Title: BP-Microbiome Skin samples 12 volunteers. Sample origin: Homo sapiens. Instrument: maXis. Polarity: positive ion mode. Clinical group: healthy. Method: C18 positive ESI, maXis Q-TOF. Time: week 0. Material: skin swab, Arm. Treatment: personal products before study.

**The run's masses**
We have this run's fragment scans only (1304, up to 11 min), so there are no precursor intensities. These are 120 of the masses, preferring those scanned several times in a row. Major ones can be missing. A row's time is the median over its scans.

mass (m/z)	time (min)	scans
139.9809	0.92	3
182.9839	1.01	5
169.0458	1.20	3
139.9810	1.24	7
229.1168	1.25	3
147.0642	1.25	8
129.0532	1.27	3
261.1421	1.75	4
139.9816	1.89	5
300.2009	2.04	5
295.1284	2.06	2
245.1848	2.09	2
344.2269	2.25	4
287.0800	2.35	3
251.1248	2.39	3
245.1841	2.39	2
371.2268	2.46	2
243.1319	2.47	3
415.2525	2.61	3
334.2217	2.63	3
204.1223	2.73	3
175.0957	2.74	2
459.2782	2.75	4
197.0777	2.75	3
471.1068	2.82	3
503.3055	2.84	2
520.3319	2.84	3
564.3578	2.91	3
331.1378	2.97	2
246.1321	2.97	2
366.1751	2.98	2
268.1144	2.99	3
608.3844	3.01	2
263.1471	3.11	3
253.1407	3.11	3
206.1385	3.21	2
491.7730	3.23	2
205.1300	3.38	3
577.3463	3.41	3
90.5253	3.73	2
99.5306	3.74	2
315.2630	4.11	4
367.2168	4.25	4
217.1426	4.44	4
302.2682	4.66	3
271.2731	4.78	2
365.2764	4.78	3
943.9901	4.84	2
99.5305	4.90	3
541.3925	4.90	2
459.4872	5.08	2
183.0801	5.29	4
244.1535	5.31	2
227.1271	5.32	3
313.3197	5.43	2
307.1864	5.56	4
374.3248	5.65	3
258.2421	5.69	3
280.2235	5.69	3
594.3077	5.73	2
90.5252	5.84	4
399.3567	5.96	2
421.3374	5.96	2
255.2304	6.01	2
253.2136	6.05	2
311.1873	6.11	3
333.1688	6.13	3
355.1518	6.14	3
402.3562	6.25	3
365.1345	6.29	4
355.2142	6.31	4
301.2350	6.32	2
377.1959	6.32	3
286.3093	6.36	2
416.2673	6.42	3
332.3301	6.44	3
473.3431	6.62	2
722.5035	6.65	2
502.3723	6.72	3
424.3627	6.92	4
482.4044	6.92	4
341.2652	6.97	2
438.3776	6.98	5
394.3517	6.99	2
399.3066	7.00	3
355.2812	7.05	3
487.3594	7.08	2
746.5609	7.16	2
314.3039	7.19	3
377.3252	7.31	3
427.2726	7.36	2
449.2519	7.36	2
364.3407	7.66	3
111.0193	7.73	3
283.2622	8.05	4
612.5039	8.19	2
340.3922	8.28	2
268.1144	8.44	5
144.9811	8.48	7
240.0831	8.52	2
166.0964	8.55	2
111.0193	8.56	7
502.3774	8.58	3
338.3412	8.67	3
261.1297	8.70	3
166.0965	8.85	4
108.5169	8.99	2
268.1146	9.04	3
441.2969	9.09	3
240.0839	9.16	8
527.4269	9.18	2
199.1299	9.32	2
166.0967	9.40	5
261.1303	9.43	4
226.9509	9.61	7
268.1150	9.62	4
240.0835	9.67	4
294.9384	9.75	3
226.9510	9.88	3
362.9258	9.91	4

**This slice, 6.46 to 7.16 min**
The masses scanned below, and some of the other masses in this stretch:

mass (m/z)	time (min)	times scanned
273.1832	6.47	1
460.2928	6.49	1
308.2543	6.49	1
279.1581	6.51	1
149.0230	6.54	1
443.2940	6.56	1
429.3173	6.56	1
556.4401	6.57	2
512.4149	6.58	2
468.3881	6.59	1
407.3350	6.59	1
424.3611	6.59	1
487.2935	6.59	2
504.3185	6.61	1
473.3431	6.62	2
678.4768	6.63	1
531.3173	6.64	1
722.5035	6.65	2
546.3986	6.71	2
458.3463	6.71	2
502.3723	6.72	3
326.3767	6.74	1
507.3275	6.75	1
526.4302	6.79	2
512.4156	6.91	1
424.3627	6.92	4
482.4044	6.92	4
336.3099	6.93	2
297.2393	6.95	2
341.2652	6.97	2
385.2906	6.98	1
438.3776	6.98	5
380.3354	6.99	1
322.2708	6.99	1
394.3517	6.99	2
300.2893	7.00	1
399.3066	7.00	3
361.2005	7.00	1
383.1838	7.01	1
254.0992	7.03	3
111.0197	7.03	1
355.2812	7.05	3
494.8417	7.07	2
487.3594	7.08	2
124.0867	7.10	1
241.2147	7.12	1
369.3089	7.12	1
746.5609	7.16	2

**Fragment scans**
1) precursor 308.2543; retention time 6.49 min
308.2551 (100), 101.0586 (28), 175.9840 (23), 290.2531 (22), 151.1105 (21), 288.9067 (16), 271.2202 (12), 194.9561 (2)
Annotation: Ion formula probably C17H35NNaO2+. This ion alone may not settle the call.

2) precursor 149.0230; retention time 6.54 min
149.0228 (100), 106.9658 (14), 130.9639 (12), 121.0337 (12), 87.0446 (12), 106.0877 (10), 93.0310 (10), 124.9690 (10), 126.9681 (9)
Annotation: Ion formula probably C8H5O3+. This scan alone may not settle the call.

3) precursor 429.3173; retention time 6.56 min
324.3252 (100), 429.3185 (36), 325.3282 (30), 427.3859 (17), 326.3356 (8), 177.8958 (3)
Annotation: Ion formula probably C22H46NaO6+. This ion alone may not settle the call.

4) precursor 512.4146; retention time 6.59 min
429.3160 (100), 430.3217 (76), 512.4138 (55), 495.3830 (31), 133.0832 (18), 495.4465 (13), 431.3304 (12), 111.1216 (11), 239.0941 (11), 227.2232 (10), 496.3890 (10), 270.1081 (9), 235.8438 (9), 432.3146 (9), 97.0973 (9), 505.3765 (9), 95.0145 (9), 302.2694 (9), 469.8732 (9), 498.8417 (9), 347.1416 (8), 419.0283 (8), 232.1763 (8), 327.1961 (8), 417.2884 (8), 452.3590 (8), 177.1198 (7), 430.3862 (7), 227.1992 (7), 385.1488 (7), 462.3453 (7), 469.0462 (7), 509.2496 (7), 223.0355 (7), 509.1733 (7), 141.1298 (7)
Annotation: Ion formula probably C26H58NO8+. This scan alone may not settle the call. Much of the strong signal is not assigned to this ion.

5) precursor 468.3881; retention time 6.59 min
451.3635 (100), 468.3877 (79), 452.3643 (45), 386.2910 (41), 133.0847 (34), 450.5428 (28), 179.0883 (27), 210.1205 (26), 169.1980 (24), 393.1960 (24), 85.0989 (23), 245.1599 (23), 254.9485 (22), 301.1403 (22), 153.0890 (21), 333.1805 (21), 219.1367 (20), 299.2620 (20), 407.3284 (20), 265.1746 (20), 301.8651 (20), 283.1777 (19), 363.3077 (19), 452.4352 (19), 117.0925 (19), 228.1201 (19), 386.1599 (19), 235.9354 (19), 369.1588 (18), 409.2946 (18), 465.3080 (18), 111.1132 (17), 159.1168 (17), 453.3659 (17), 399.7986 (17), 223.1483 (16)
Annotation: Ion formula probably C24H54NO7+. This scan alone may not settle the call. Much of the strong signal is not assigned to this ion.

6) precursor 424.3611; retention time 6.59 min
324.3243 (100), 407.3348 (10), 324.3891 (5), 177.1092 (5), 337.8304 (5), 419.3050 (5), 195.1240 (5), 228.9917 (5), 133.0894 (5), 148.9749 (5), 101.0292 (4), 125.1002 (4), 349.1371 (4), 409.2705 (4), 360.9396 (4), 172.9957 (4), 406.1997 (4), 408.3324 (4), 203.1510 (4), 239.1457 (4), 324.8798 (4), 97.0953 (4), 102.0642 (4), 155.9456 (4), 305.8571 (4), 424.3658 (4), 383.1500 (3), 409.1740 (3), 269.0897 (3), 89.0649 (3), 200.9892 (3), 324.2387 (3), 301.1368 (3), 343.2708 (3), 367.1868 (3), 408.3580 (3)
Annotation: Ion formula probably C22H50NO6+. This scan alone may not settle the call.
Annotated peaks: 195.1240 = C8H19O5+; 324.3243 = C21H42NO+; 407.3348 = C22H47O6+ (loss of NH3); 408.3324 = C21H46NO6+ (loss of CH4); 424.3658 = C22H50NO6+ precursor

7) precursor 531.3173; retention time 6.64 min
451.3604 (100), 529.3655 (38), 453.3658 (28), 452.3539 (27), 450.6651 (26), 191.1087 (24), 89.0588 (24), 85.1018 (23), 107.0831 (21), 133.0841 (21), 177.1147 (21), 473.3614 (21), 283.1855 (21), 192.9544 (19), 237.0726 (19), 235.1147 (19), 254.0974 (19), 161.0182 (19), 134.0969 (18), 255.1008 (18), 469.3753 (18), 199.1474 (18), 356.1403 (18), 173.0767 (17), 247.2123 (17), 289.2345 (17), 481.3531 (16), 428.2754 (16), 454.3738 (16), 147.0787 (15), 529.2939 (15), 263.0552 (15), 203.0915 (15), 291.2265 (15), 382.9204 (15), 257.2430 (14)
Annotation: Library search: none. Formula: undetermined. Precursor loses SO3 to 451.3604. Fragments with one fitting formula: 134.0969 C9H12N+, 89.0588 C4H9O2+, 85.1018 C6H13+. Commonly read as 89.0588 (polyethylene glycol unit), though other structures fit.

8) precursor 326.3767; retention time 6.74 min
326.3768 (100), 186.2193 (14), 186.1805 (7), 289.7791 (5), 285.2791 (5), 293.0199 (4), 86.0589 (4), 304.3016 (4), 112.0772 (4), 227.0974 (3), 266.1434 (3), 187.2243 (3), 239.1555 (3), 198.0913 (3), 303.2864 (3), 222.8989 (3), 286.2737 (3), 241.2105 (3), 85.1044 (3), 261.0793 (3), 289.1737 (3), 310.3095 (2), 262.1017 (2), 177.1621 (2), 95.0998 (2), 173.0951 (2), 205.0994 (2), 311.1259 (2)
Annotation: Ion formula probably C22H48N+. This scan alone may not settle the call.

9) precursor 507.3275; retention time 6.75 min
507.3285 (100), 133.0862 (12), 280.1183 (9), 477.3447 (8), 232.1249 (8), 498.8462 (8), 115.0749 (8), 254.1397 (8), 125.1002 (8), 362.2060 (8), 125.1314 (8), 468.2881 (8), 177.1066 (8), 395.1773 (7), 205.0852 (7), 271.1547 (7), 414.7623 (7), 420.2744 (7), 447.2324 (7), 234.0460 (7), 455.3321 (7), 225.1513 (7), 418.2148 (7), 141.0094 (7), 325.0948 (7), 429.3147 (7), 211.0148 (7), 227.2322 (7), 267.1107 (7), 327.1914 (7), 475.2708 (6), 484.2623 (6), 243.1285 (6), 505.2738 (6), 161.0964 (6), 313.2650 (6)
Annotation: Ion formula probably C27H48NaO7+. This ion alone may not settle the call.

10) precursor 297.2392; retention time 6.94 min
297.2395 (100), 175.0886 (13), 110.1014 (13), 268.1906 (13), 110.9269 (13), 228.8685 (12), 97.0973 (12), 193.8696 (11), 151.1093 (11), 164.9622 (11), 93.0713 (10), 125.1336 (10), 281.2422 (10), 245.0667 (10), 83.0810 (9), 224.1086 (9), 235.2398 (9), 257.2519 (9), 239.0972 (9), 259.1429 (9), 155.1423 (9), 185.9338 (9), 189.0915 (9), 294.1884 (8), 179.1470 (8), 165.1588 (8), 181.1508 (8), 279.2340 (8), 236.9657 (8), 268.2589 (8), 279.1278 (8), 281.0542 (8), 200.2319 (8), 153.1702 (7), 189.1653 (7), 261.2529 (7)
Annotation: Ion formula probably C16H34NaO3+. This ion alone may not settle the call.

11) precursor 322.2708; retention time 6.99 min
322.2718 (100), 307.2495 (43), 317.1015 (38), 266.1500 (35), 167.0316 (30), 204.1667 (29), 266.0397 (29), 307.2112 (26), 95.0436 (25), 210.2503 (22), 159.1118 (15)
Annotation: Ion formula probably C18H37NNaO2+. This ion alone may not settle the call.

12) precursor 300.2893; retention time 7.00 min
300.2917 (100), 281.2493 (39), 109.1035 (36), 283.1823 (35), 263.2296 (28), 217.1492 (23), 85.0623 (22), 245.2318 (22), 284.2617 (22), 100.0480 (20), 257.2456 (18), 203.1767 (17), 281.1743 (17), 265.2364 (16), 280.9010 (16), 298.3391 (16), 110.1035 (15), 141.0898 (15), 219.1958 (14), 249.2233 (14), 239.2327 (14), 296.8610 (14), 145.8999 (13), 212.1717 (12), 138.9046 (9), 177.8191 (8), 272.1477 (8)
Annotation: Ion formula probably C18H38NO2+. Much of the strong signal is not assigned to this ion.

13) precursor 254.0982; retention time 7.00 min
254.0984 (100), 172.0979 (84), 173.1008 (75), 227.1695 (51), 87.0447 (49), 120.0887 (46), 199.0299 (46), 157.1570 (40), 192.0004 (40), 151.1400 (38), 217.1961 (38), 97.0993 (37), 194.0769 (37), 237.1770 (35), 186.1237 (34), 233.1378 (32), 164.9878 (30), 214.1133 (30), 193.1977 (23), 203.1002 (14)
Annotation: Ion formula probably C10H17NNaO5+. This scan alone may not settle the call. Much of the strong signal is not assigned to this ion.

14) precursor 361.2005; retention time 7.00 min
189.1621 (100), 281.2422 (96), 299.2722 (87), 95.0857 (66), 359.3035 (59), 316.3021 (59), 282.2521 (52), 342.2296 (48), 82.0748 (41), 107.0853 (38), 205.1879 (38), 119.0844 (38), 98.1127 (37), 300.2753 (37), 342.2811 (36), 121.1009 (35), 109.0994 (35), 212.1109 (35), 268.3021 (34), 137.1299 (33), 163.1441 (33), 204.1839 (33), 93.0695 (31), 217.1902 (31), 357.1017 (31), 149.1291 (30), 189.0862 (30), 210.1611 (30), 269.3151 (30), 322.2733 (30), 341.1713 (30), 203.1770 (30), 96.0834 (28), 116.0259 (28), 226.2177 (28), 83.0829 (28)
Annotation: Ion formula probably C21H29O5+. Much of the strong signal is not assigned to this ion.

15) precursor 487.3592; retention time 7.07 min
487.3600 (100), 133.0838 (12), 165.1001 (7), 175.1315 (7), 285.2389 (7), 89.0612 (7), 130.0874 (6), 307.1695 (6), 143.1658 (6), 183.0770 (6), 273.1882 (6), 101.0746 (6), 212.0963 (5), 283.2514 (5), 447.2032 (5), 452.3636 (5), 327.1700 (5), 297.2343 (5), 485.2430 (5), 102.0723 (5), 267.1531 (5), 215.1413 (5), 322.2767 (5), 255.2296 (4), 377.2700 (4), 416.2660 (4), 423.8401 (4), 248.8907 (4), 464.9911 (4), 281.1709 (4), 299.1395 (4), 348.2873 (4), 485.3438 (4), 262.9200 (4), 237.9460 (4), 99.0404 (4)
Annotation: Ion formula probably C25H52NaO7+. This ion alone may not settle the call.

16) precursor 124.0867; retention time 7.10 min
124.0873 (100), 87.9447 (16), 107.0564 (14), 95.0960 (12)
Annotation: Ion formula probably C6H10N3+.

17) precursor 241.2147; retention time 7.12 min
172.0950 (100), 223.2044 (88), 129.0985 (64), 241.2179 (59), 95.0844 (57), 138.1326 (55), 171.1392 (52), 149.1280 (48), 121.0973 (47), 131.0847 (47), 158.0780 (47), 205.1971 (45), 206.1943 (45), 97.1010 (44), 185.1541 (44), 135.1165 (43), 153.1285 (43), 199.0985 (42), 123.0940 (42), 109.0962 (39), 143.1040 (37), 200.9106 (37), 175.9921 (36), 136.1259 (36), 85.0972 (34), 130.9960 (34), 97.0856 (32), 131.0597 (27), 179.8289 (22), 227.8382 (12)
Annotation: Composition C15H29O2+; not identified further. This scan alone may not settle the call. Much of the strong signal is not assigned to this ion.

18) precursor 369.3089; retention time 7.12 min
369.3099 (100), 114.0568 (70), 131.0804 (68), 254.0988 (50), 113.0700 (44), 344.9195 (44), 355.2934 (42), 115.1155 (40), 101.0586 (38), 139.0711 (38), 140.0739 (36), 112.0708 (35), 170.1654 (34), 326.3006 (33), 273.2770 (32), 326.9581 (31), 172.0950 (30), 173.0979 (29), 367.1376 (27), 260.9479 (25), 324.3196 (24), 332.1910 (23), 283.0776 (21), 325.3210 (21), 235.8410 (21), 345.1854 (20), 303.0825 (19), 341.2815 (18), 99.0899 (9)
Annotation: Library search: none. Formula: undetermined. Precursor loses HNCO to 326.3006, CO2 to 325.3210. Fragments with one fitting formula: 131.0804 C5H11N2O2+.

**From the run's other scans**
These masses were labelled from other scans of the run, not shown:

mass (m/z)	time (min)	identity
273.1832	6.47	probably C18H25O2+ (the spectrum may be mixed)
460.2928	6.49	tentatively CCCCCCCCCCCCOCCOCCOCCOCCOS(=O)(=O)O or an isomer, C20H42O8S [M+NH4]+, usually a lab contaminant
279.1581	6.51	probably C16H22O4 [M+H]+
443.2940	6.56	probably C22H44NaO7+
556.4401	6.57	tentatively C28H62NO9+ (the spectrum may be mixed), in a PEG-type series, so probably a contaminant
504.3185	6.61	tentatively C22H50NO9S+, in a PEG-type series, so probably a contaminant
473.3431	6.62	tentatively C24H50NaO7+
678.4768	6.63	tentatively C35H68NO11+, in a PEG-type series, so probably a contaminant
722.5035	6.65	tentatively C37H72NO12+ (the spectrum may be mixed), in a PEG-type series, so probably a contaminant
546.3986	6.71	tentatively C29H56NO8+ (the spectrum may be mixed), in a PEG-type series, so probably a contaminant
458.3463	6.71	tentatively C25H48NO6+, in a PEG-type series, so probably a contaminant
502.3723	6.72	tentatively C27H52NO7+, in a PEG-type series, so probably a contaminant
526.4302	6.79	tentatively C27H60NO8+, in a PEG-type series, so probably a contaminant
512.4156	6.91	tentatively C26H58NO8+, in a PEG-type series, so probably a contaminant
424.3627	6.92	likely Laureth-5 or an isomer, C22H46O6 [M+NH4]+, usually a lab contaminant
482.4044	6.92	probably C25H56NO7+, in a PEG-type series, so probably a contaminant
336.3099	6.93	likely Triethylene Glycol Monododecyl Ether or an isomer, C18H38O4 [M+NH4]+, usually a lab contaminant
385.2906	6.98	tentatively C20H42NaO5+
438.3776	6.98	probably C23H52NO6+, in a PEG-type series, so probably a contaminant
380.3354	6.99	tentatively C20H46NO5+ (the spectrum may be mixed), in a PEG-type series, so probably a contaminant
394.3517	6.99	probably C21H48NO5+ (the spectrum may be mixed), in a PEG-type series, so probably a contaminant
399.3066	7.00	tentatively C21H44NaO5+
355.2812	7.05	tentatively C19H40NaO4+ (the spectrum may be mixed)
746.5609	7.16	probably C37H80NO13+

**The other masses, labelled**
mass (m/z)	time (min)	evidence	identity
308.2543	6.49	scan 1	tentatively C17H35NNaO2+
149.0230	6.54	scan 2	tentatively C8H5O3+
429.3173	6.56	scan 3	tentatively C22H46NaO6+
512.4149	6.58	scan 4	tentatively C26H58NO8+ (the spectrum may be mixed), in a PEG-type series, so probably a contaminant
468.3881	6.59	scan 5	tentatively C24H54NO7+ (the spectrum may be mixed), in a PEG-type series, so probably a contaminant
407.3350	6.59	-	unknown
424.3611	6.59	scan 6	tentatively C22H50NO6+, in a PEG-type series, so probably a contaminant
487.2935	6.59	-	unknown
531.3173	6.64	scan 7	unknown
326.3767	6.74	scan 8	tentatively C22H48N+
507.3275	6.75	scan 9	tentatively C27H48NaO7+
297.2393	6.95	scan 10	tentatively C16H34NaO3+
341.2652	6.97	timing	probably [M+Na]+ of the molecule that gives 336.3099 (likely Triethylene Glycol Monododecyl Ether or an isomer), usually a lab contaminant
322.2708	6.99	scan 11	tentatively C18H37NNaO2+
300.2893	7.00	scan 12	tentatively C18H38NO2+ (the spectrum may be mixed)
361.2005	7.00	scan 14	tentatively C21H29O5+ (the spectrum may be mixed)
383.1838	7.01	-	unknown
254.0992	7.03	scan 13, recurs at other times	tentatively C10H17NNaO5+ (the spectrum may be mixed) (perhaps background, or a peak's tail)
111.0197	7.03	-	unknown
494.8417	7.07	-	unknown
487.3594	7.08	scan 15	tentatively C25H52NaO7+
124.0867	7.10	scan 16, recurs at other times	tentatively C6H10N3+ (perhaps background, or a peak's tail)
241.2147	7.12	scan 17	probably C15H29O2+ (the spectrum may be mixed)
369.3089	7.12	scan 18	unknown

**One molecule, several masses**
- At 6.93 min, 2 masses probably come from one molecule, likely Triethylene Glycol Monododecyl Ether or an isomer (C18H38O4), usually a lab contaminant: 336.3099 [M+NH4]+ and 341.2652 [M+Na]+.